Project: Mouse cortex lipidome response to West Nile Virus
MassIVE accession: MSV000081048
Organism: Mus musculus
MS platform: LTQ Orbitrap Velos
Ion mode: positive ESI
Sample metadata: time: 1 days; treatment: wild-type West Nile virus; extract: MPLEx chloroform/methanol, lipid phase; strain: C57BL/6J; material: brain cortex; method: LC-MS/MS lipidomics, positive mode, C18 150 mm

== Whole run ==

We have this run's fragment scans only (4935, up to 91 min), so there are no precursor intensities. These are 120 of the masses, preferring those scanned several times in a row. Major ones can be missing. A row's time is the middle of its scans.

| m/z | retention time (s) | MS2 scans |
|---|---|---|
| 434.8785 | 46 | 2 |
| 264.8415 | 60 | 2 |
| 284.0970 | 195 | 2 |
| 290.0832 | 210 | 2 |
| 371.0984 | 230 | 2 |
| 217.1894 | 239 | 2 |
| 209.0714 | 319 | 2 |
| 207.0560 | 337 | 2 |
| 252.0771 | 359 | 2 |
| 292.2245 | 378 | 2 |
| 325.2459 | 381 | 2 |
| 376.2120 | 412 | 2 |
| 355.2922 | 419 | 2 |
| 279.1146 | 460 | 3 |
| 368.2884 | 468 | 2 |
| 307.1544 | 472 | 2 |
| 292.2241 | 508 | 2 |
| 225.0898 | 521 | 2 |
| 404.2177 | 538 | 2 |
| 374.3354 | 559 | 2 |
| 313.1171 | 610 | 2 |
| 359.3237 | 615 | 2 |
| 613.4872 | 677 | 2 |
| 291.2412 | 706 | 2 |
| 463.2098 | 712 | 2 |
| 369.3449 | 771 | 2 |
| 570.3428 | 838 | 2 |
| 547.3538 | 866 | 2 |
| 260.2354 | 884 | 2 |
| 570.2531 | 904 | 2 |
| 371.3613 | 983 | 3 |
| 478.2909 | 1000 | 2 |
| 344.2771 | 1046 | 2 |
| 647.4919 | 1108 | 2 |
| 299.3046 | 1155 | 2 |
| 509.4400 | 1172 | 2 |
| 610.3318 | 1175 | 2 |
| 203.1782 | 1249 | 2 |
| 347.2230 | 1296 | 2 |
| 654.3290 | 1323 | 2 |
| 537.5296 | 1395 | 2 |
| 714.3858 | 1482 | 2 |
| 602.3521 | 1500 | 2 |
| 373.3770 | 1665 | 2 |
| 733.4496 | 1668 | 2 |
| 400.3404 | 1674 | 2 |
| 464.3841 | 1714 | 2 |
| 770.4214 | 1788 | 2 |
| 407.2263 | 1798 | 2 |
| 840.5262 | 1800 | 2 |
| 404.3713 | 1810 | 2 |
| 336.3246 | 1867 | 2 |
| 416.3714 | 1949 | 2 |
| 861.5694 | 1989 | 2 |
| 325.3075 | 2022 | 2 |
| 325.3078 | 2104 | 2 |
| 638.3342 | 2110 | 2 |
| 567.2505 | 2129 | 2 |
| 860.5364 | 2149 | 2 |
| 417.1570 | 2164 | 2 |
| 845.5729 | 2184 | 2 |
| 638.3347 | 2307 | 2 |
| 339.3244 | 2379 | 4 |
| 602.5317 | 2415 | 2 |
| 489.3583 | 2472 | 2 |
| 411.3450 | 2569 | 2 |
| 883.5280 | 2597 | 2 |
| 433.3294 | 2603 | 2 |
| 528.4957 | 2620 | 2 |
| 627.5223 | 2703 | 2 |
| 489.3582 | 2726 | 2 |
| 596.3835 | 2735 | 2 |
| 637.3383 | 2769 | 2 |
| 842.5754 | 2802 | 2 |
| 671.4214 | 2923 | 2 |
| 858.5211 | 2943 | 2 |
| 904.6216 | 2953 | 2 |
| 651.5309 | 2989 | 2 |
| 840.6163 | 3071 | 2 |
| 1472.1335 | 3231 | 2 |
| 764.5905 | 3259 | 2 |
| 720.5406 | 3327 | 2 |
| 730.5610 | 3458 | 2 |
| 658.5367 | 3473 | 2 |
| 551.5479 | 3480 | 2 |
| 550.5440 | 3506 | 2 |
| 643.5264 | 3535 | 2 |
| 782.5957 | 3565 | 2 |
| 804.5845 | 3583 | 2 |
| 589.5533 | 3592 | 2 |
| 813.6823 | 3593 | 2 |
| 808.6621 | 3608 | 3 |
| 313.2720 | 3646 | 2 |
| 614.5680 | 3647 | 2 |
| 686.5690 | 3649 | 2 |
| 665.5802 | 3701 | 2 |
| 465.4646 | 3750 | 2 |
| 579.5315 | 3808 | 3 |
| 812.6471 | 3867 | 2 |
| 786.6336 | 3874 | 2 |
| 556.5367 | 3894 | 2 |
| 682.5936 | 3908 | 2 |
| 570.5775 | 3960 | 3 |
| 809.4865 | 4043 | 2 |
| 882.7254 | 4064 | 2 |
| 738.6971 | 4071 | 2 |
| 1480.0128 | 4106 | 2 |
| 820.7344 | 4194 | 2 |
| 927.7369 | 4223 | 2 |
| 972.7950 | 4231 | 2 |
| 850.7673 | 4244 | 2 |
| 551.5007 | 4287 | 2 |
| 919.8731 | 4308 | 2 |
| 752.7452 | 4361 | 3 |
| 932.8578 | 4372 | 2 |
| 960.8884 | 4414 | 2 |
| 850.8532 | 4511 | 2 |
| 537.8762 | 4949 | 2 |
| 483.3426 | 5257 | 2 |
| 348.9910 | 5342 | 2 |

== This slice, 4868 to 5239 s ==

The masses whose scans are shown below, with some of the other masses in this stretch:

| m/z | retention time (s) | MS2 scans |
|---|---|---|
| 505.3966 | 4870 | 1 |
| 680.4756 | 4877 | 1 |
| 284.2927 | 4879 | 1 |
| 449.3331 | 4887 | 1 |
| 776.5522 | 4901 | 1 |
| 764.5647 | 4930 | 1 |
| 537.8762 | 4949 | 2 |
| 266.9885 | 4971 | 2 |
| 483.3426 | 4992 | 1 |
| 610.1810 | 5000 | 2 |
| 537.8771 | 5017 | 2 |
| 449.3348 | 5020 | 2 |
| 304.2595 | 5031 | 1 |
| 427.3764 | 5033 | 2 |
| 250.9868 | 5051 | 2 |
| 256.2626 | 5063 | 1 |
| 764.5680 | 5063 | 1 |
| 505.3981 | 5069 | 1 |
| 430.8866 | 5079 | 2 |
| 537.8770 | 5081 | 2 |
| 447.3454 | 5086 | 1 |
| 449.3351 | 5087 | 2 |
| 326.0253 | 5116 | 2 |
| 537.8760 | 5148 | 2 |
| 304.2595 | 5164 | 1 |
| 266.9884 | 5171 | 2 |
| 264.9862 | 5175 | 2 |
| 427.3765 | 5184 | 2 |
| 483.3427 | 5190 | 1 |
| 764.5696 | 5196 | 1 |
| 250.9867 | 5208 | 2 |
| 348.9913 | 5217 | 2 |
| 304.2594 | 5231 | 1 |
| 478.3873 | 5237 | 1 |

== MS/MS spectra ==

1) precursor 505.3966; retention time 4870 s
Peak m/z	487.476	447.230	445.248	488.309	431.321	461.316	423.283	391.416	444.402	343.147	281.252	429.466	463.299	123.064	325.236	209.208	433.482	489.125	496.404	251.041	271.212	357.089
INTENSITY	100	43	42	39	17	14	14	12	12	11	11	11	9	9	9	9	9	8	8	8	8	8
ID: Tentative composition C30H53N2O4+. This scan alone may not settle the call. Much of the strong signal is not assigned to this ion.

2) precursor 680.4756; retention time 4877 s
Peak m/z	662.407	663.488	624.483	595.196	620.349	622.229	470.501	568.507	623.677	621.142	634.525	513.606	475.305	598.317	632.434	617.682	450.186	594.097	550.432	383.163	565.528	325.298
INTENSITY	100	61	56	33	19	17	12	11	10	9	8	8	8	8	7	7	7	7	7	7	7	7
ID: Tentative composition C42H67NO4P+. This ion alone may not settle the call. Much of the strong signal is not assigned to this ion.

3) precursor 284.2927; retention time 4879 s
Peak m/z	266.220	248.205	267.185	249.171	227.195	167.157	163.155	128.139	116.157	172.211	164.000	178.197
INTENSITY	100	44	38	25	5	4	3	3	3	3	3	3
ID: Tentative composition C18H38NO+. Much of the strong signal is not assigned to this ion.

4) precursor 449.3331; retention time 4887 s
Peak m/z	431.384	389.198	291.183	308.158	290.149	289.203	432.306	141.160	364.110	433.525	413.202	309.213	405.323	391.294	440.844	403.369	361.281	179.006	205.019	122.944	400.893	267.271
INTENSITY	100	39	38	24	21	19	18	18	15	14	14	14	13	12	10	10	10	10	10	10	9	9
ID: Tentative composition C26H45N2O4+. This scan alone may not settle the call.

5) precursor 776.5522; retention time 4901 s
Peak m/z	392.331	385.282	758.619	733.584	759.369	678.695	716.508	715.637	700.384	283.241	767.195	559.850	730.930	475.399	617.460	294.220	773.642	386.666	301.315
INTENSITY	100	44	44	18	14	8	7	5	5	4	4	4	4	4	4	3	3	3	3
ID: Tentative composition C45H79NO7P+. This scan alone may not settle the call.

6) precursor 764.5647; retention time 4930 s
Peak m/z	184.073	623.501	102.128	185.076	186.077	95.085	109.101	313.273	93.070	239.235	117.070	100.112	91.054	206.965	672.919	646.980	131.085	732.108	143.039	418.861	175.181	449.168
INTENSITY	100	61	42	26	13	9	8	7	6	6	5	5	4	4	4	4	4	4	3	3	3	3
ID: By mass alone: 109.101 C8H13+, 102.128 C6H16N+, 95.085 C7H11+, 93.070 C7H9+.

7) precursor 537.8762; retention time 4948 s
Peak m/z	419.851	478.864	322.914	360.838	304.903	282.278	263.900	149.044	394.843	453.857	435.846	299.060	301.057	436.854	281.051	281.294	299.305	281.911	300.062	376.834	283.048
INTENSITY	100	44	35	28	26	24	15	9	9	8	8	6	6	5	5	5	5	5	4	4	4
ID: Reads as inorganic or metal-containing ion. Estimated probability 0.80.

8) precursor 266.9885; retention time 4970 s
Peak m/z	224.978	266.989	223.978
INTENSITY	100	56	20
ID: Reads as inorganic or metal-containing ion. Estimated probability 0.80.

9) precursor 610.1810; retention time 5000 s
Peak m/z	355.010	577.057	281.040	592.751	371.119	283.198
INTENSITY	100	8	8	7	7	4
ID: Reads as siloxane background ion. This scan alone may not settle the call. Estimated probability 0.93.

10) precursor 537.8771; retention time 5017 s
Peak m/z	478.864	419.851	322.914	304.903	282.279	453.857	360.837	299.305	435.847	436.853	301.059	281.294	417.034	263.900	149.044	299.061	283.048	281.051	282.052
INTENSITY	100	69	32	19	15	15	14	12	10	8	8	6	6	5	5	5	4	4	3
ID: Reads as inorganic or metal-containing ion. Estimated probability 0.80.

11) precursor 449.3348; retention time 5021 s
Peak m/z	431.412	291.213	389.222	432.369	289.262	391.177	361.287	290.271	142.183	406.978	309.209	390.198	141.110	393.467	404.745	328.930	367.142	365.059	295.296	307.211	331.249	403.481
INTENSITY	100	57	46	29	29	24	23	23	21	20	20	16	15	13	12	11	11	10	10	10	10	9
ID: Tentative composition C26H45N2O4+. This scan alone may not settle the call.

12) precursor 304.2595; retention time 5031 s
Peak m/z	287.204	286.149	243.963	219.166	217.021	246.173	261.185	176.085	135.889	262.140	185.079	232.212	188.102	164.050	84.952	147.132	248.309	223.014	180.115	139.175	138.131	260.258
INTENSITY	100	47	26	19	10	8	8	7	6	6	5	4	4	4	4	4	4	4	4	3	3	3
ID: The ion is C18H35NNaO+. This ion alone may not settle the call. Much of the strong signal is not assigned to this ion.

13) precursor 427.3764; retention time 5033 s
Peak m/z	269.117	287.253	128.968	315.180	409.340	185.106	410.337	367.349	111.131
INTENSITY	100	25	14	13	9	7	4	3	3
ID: The ion is C26H51O4+. This scan alone may not settle the call. Much of the strong signal is not assigned to this ion.

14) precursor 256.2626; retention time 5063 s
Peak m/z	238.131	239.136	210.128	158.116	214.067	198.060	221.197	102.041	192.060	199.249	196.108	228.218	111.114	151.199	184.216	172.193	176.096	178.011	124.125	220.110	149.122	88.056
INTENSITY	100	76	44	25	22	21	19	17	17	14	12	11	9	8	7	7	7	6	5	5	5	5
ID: Tentative composition C16H34NO+. Much of the strong signal is not assigned to this ion.

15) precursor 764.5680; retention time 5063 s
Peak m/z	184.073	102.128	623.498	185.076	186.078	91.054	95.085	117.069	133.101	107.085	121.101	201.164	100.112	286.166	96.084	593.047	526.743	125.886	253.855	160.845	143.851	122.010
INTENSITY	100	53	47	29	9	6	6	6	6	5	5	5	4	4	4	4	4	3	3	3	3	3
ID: By mass alone: 133.101 C10H13+, 121.101 C9H13+, 117.069 C9H9+, 107.085 C8H11+, 102.128 C6H16N+, 95.085 C7H11+, 91.054 C7H7+.

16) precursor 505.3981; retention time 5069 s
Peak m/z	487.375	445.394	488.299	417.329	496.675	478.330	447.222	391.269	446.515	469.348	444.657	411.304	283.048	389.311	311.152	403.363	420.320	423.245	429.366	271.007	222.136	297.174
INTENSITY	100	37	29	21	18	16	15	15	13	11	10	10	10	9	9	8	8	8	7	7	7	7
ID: Tentative composition C30H53N2O4+. This scan alone may not settle the call.

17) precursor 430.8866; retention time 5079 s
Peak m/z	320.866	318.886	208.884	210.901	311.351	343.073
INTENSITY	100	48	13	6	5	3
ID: Reads as inorganic or metal-containing ion. This scan alone may not settle the call. Estimated probability 0.78.

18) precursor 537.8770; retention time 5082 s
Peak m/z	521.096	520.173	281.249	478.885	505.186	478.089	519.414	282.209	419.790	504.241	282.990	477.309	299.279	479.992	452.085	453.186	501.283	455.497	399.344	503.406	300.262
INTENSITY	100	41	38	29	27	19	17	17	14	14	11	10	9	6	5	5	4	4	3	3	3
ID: Reads as inorganic or metal-containing ion. This scan alone may not settle the call. Estimated probability 0.78.

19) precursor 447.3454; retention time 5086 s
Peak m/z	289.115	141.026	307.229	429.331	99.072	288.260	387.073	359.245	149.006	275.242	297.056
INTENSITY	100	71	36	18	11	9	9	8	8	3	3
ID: Tentative composition C28H47O4+. This scan alone may not settle the call. Much of the strong signal is not assigned to this ion.

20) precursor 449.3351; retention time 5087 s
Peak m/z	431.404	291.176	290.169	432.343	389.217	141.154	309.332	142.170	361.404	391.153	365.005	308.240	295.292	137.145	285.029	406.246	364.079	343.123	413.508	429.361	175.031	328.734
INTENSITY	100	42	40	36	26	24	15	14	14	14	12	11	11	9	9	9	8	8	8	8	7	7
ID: Tentative composition C26H45N2O4+. This scan alone may not settle the call. Much of the strong signal is not assigned to this ion.

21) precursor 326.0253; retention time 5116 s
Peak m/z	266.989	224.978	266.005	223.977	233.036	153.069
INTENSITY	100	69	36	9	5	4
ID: Ranked ion formulas (unconfirmed): C12H12N3O4S2+, score 0.21. Precursor loses C2H4O2 to 266.005.

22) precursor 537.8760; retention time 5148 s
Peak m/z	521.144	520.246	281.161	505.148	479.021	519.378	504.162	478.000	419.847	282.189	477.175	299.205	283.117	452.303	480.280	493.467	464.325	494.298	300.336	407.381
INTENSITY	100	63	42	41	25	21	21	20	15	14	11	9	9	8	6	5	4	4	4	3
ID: Reads as inorganic or metal-containing ion. This scan alone may not settle the call. Estimated probability 0.78.

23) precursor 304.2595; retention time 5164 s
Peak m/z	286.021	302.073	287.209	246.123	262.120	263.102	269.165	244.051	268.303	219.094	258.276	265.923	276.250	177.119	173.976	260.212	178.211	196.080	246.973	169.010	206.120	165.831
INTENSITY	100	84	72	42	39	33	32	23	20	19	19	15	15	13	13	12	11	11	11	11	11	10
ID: The ion is C18H35NNaO+. This ion alone may not settle the call. Much of the strong signal is not assigned to this ion.

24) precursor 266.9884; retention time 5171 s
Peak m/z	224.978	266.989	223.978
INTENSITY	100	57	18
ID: Reads as inorganic or metal-containing ion. Estimated probability 0.80.

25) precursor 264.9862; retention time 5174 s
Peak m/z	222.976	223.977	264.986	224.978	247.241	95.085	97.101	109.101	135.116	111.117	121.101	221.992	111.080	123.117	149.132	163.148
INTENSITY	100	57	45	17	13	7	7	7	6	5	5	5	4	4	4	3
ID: Precursor loses C2H2O to 222.976.

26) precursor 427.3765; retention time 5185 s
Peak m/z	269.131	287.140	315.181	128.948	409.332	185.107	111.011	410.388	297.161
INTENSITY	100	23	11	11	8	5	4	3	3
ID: The ion is C26H51O4+. This scan alone may not settle the call. Much of the strong signal is not assigned to this ion.

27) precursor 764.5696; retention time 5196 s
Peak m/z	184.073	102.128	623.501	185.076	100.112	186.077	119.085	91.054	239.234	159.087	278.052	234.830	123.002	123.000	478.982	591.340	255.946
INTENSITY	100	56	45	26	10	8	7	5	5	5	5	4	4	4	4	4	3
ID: By mass alone: 119.085 C9H11+, 102.128 C6H16N+, 100.112 C6H14N+, 91.054 C7H7+.

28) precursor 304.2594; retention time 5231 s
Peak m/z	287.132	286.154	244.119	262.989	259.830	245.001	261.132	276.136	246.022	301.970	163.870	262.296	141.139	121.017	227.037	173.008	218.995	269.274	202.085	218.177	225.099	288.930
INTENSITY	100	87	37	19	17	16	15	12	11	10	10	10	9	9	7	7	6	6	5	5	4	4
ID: The ion is C18H35NNaO+. This ion alone may not settle the call. Much of the strong signal is not assigned to this ion.

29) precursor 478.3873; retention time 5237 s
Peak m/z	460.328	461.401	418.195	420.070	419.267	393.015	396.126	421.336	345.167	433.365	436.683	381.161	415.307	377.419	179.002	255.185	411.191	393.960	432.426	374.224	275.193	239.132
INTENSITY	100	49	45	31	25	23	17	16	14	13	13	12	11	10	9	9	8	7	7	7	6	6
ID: Tentative composition C29H52NO4+.

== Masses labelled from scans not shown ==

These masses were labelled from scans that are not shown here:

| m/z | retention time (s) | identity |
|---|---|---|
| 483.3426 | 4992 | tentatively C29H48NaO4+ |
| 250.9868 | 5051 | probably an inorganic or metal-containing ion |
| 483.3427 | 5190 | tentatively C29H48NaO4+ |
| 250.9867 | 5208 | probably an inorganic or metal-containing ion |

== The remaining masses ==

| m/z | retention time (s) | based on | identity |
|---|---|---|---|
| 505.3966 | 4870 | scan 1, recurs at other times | tentatively C30H53N2O4+ (the spectrum may be mixed) (perhaps background, or a peak's tail) |
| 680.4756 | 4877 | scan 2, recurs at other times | tentatively C42H67NO4P+ (the spectrum may be mixed) (perhaps background, or a peak's tail) |
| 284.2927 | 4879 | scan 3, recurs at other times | tentatively C18H38NO+ (the spectrum may be mixed) (perhaps background, or a peak's tail) |
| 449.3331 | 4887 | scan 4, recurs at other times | tentatively C26H45N2O4+ (perhaps background, or a peak's tail) |
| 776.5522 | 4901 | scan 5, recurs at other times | tentatively C45H79NO7P+ (perhaps background, or a peak's tail) |
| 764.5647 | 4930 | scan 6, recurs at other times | no label (perhaps background, or a peak's tail) |
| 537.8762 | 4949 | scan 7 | probably an inorganic or metal-containing ion |
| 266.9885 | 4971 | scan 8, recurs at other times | probably an inorganic or metal-containing ion (perhaps background, or a peak's tail) |
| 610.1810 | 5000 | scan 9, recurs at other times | probably a siloxane background ion (perhaps background, or a peak's tail) |
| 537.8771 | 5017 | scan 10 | probably an inorganic or metal-containing ion |
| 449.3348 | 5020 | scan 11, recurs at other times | tentatively C26H45N2O4+ (perhaps background, or a peak's tail) |
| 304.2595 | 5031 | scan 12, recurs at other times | probably C18H35NNaO+ (the spectrum may be mixed) (perhaps background, or a peak's tail) |
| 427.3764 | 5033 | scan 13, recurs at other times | probably C26H51O4+ (the spectrum may be mixed) (perhaps background, or a peak's tail) |
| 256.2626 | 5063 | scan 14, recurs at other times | tentatively C16H34NO+ (the spectrum may be mixed) (perhaps background, or a peak's tail) |
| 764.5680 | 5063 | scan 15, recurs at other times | no label (perhaps background, or a peak's tail) |
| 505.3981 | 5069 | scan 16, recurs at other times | tentatively C30H53N2O4+ (perhaps background, or a peak's tail) |
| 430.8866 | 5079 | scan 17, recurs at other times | probably an inorganic or metal-containing ion (perhaps background, or a peak's tail) |
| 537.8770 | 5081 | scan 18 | probably an inorganic or metal-containing ion |
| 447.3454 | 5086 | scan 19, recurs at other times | tentatively C28H47O4+ (the spectrum may be mixed) (perhaps background, or a peak's tail) |
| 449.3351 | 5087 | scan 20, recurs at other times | tentatively C26H45N2O4+ (the spectrum may be mixed) (perhaps background, or a peak's tail) |
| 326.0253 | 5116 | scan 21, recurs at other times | no label (perhaps background, or a peak's tail) |
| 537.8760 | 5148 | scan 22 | probably an inorganic or metal-containing ion |
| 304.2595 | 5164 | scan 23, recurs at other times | probably C18H35NNaO+ (the spectrum may be mixed) (perhaps background, or a peak's tail) |
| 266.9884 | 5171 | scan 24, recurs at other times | probably an inorganic or metal-containing ion (perhaps background, or a peak's tail) |
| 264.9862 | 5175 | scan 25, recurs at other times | no label (perhaps background, or a peak's tail) |
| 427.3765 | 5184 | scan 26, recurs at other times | probably C26H51O4+ (the spectrum may be mixed) (perhaps background, or a peak's tail) |
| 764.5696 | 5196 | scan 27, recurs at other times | no label (perhaps background, or a peak's tail) |
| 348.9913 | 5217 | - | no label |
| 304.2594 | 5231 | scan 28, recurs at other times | probably C18H35NNaO+ (the spectrum may be mixed) (perhaps background, or a peak's tail) |
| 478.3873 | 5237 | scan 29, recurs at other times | tentatively C29H52NO4+ (perhaps background, or a peak's tail) |